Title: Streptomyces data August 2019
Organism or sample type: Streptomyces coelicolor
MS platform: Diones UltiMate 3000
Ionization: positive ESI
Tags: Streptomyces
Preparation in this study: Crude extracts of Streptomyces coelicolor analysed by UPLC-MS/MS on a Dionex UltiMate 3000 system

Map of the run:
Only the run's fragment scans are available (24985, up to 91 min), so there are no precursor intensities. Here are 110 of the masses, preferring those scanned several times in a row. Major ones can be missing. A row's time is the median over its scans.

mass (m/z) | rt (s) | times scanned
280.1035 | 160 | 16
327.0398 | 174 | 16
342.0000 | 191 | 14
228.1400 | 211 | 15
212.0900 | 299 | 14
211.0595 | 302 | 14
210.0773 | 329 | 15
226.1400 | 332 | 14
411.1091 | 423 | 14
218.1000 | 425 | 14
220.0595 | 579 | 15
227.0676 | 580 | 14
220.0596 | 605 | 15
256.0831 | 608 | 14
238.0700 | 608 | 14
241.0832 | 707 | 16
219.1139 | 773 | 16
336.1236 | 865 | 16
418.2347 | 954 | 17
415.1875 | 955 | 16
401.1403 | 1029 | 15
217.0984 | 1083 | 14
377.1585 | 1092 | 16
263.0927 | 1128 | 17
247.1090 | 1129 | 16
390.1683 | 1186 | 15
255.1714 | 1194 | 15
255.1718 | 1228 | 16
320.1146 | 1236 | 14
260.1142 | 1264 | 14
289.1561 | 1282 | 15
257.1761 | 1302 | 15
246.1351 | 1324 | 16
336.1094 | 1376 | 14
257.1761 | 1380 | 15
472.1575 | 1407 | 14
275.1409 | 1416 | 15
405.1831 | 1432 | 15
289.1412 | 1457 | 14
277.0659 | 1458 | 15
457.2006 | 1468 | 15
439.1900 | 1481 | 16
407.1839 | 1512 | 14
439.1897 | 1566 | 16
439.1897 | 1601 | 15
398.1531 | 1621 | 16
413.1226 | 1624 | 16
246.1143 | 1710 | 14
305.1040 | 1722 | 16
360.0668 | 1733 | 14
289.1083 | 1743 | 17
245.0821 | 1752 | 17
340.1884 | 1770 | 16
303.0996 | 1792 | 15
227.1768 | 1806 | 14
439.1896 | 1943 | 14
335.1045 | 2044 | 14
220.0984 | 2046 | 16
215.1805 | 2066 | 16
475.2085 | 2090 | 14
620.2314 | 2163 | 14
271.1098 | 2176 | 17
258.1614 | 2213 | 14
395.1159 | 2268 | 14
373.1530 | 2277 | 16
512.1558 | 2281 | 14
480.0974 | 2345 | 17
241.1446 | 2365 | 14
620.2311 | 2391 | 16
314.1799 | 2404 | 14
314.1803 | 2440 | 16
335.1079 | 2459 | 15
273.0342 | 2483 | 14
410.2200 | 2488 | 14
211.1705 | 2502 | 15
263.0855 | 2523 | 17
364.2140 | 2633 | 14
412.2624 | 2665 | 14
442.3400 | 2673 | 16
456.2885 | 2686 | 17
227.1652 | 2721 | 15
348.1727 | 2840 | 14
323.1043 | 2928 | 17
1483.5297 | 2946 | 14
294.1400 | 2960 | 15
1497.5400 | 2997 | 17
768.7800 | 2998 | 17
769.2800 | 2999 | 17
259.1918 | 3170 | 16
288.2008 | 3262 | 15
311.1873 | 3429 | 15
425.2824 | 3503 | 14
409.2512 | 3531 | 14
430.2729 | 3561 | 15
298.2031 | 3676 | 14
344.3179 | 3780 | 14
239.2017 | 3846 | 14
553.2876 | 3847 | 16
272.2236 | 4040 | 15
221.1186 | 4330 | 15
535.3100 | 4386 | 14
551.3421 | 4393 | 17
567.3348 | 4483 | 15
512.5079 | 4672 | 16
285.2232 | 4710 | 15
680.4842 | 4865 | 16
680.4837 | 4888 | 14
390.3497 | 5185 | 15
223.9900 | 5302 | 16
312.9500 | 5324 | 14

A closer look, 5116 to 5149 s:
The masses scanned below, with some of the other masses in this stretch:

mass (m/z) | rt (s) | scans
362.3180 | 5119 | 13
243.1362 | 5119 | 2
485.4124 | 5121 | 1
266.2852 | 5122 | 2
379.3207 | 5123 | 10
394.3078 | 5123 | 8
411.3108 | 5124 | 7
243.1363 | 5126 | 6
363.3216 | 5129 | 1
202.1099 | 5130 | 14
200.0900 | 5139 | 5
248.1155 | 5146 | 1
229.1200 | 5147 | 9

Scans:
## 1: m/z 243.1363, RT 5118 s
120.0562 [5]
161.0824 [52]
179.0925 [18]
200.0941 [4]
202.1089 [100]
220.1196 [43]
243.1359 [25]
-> Ion formula C12H15N6+; adduct and structure open. This ion alone may not settle the call.
Fragment ions: 243.1359 precursor | 202.1089 C10H12N5+ (C2H3N lost) | 200.0941 C10H10N5+ (C2H5N lost) | 161.0824 C8H9N4+ (C4H6N2 lost) | 120.0562 C6H6N3+

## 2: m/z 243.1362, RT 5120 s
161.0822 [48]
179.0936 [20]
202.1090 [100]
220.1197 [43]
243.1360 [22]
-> Ion formula C12H15N6+; adduct and structure open. This ion alone may not settle the call.
Fragment ions: 243.1360 precursor | 202.1090 C10H12N5+ (C2H3N lost) | 161.0822 C8H9N4+ (C4H6N2 lost)

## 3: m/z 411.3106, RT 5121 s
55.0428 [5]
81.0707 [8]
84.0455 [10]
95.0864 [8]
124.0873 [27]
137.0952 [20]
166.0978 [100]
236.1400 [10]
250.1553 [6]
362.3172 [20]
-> Small ions: 166.0978 C8H12N3O+, 95.0864 C7H11+, 84.0455 C4H6NO+, 81.0707 C6H9+.

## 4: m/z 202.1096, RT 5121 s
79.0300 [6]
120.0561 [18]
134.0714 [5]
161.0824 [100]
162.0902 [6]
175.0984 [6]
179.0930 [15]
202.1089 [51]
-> Ion formula C10H12N5+; adduct and structure open.
Fragment ions: 202.1089 precursor | 175.0984 C9H11N4+ (HCN lost) | 161.0824 C8H9N4+ (C2H3N lost) | 134.0714 C7H8N3+ (C3H4N2 lost) | 120.0561 C6H6N3+ (C4H6N2 lost) | 79.0300 C4H3N2+

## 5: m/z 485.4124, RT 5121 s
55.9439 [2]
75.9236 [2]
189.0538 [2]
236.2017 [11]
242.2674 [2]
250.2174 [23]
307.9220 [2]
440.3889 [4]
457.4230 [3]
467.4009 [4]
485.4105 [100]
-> Neutral losses: H2O to 467.4009, CH3NO to 440.3889. Tentative formulas, best first: C31H53N2O2+ 0.93. If right, neutral C31H52N2O2, [M+H]+. Under C31H53N2O2+: assigned product ions: 467.4009 C31H51N2O+, 440.3889 C30H50NO+, 250.2174 C16H28NO+, 236.2017 C15H26NO+.

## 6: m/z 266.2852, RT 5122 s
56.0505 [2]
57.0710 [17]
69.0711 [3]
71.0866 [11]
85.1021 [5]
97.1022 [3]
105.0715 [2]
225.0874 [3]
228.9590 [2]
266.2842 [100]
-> Best ion formula, uncertain: C18H36N+.

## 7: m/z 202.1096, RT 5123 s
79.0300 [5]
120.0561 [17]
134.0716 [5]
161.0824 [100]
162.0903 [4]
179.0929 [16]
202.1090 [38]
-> Ion formula C10H12N5+; adduct and structure open.
Fragment ions: 202.1090 precursor | 161.0824 C8H9N4+ (C2H3N lost) | 134.0716 C7H8N3+ (C3H4N2 lost) | 120.0561 C6H6N3+ (C4H6N2 lost) | 79.0300 C4H3N2+

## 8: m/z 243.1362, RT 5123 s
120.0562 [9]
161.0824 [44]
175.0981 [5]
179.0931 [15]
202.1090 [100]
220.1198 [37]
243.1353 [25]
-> Ion formula C12H15N6+; adduct and structure open. This ion alone may not settle the call.
Fragment ions: 243.1353 precursor | 202.1090 C10H12N5+ (C2H3N lost) | 175.0981 C9H11N4+ (C3H4N2 lost) | 161.0824 C8H9N4+ (C4H6N2 lost) | 120.0562 C6H6N3+

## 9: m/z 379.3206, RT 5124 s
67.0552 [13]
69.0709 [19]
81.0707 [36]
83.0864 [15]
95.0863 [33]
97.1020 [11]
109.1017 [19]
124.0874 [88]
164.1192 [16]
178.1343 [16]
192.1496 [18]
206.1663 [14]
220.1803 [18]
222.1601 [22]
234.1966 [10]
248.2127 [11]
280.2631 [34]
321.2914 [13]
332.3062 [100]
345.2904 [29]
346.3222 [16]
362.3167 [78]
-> Small ions: 109.1017 C8H13+, 97.1020 C7H13+, 95.0863 C7H11+, 83.0864 C6H11+, 81.0707 C6H9+, 69.0709 C5H9+, 67.0552 C5H7+.

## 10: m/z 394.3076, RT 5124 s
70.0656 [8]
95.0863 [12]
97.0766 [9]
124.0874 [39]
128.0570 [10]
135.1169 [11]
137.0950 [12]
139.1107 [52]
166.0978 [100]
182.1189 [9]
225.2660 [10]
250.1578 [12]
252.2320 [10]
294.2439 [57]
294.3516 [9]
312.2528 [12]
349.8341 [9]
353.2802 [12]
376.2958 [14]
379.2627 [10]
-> Neutral losses: H2O to 376.2958. Tentative formulas, best first: C22H40N3O3+ 0.80. If right, neutral C22H39N3O3, [M+H]+. Under C22H40N3O3+: peaks explained: 376.2958 C22H38N3O2+, 353.2802 C20H37N2O3+, 312.2528 C18H34NO3+, 294.2439 C18H32NO2+, 252.2320 C16H30NO+, 182.1189 C10H16NO2+, 166.0978 C8H12N3O+, 135.1169 C10H15+, 124.0874 C6H10N3+, 97.0766 C5H9N2+, 95.0863 C7H11+, 70.0656 C4H8N+.

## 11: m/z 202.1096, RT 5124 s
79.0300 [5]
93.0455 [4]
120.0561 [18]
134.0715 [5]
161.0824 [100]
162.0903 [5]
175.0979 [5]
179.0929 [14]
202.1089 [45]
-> Ion formula C10H12N5+; adduct and structure open.
Fragment ions: 202.1089 precursor | 175.0979 C9H11N4+ (HCN lost) | 161.0824 C8H9N4+ (C2H3N lost) | 134.0715 C7H8N3+ (C3H4N2 lost) | 120.0561 C6H6N3+ (C4H6N2 lost) | 93.0455 C5H5N2+ | 79.0300 C4H3N2+

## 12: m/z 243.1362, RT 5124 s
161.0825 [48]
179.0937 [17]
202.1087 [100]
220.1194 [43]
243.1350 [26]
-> Ion formula C12H15N6+; adduct and structure open. This ion alone may not settle the call.
Fragment ions: 243.1350 precursor | 202.1087 C10H12N5+ (C2H3N lost) | 161.0825 C8H9N4+ (C4H6N2 lost)

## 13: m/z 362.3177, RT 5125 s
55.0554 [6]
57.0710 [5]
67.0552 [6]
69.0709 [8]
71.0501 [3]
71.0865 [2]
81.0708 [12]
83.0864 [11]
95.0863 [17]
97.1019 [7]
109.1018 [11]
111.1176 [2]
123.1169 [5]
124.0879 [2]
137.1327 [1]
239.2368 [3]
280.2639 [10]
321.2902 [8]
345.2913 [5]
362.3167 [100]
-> Formula only (level 4): ion C22H40N3O+; adduct uncertain.
Fragment ions: 362.3167 precursor | 345.2913 C22H37N2O+ (NH3 lost) | 321.2902 C20H37N2O+ (C2H3N lost) | 280.2639 C18H34NO+ (C4H6N2 lost) | 239.2368 C16H31O+ | 137.1327 C10H17+ | 124.0879 C6H10N3+ | 123.1169 C9H15+ | 111.1176 C8H15+ | 109.1018 C8H13+ | 97.1019 C7H13+ | 95.0863 C7H11+ | 83.0864 C6H11+ | 81.0708 C6H9+ | 71.0865 C5H11+ | 71.0501 C4H7O+ | 69.0709 C5H9+ | 67.0552 C5H7+ | 57.0710 C4H9+ | 55.0554 C4H7+

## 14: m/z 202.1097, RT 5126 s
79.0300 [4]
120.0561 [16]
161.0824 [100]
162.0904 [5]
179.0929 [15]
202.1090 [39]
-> Ion formula C10H12N5+; adduct and structure open.
Fragment ions: 202.1090 precursor | 161.0824 C8H9N4+ (C2H3N lost) | 120.0561 C6H6N3+ (C4H6N2 lost) | 79.0300 C4H3N2+

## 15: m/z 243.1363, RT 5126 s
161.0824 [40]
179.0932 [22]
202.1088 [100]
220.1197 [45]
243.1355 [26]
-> Ion formula C12H15N6+; adduct and structure open. This ion alone may not settle the call.
Fragment ions: 243.1355 precursor | 202.1088 C10H12N5+ (C2H3N lost) | 161.0824 C8H9N4+ (C4H6N2 lost)

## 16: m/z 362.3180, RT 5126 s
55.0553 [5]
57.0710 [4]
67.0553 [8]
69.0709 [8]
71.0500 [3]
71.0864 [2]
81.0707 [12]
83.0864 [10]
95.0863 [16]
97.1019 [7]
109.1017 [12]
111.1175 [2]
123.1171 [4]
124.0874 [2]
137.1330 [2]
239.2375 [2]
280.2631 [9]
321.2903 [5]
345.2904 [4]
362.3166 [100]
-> Level 4: C22H40N3O+.
Fragment ions: 362.3166 precursor | 345.2904 C22H37N2O+ (NH3 lost) | 321.2903 C20H37N2O+ (C2H3N lost) | 280.2631 C18H34NO+ (C4H6N2 lost) | 239.2375 C16H31O+ | 137.1330 C10H17+ | 124.0874 C6H10N3+ | 123.1171 C9H15+ | 111.1175 C8H15+ | 109.1017 C8H13+ | 97.1019 C7H13+ | 95.0863 C7H11+ | 83.0864 C6H11+ | 81.0707 C6H9+ | 71.0864 C5H11+ | 71.0500 C4H7O+ | 69.0709 C5H9+ | 67.0553 C5H7+ | 57.0710 C4H9+ | 55.0553 C4H7+

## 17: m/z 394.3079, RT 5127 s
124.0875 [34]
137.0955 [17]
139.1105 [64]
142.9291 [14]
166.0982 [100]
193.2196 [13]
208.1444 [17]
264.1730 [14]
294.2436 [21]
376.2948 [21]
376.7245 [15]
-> Best formula C22H39N3O3 as [M+H]+; not identified further.
Fragment ions: 376.2948 C22H38N3O2+ (H2O lost) | 294.2436 C18H32NO2+ | 264.1730 C16H24O3+• | 208.1444 C11H18N3O+ | 166.0982 C8H12N3O+ | 124.0875 C6H10N3+

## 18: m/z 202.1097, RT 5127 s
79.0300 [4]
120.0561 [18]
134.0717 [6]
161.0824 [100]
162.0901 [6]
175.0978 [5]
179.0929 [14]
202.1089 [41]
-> Ion formula C10H12N5+; adduct and structure open.
Fragment ions: 202.1089 precursor | 175.0978 C9H11N4+ (HCN lost) | 161.0824 C8H9N4+ (C2H3N lost) | 134.0717 C7H8N3+ (C3H4N2 lost) | 120.0561 C6H6N3+ (C4H6N2 lost) | 79.0300 C4H3N2+

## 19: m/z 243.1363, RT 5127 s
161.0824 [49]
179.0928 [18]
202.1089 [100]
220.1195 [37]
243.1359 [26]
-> Ion formula C12H15N6+; adduct and structure open. This ion alone may not settle the call.
Fragment ions: 243.1359 precursor | 202.1089 C10H12N5+ (C2H3N lost) | 161.0824 C8H9N4+ (C4H6N2 lost)

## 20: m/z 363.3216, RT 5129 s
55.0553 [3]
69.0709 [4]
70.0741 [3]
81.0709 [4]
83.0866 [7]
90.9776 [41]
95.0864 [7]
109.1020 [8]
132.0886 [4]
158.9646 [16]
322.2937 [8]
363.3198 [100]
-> Small ions: 109.1020 C8H13+, 95.0864 C7H11+, 83.0866 C6H11+, 81.0709 C6H9+, 69.0709 C5H9+, 55.0553 C4H7+.

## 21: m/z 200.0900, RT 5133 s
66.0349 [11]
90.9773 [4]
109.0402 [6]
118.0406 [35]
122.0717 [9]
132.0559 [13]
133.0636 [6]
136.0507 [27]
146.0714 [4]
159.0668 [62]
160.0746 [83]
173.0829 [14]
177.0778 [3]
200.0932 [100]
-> No confident match or formula.

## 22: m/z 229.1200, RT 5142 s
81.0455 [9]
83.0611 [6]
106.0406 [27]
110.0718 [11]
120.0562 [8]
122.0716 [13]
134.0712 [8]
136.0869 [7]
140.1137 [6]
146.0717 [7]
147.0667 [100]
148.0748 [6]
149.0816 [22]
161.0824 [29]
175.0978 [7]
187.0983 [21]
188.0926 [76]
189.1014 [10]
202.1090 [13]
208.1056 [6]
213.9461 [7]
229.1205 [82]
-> Best ion formula, uncertain: C11H13N6+.
Fragment ions: 229.1205 precursor | 202.1090 C10H12N5+ (HCN lost) | 189.1014 C9H11N5+• | 188.0926 C9H10N5+ (C2H3N lost) | 187.0983 C10H11N4+ (CH2N2 lost) | 175.0978 C9H11N4+ (C2H2N2 lost) | 161.0824 C8H9N4+ (C3H4N2 lost) | 149.0816 C7H9N4+ (C4H4N2 lost) | 147.0667 C7H7N4+ (C4H6N2 lost) | 146.0717 C8H8N3+ (C3H5N3 lost) | 136.0869 C7H10N3+ (C4H3N3 lost) | 134.0712 C7H8N3+ (C4H5N3 lost) | 122.0716 C6H8N3+ | 120.0562 C6H6N3+ | 110.0718 C5H8N3+ | 106.0406 C5H4N3+ | 83.0611 C4H7N2+ | 81.0455 C4H5N2+

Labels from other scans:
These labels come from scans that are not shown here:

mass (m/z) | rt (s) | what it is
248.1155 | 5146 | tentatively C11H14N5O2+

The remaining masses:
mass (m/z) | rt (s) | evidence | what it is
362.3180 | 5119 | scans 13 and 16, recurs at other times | C22H40N3O+ (perhaps background, or a peak's tail)
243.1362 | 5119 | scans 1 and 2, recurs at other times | probably C12H15N6+ (perhaps background, or a peak's tail)
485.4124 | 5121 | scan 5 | unassigned
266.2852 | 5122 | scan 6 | tentatively C18H36N+
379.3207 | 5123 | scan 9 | unassigned
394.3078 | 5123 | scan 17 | probably C22H39N3O3 [M+H]+
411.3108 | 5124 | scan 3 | unassigned
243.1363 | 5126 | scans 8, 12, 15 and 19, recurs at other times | probably C12H15N6+ (perhaps background, or a peak's tail)
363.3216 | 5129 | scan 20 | unassigned
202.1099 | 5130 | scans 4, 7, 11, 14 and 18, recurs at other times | C10H12N5+ (perhaps background, or a peak's tail)
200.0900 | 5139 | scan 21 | unassigned
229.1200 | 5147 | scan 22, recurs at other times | tentatively C11H13N6+ (perhaps background, or a peak's tail)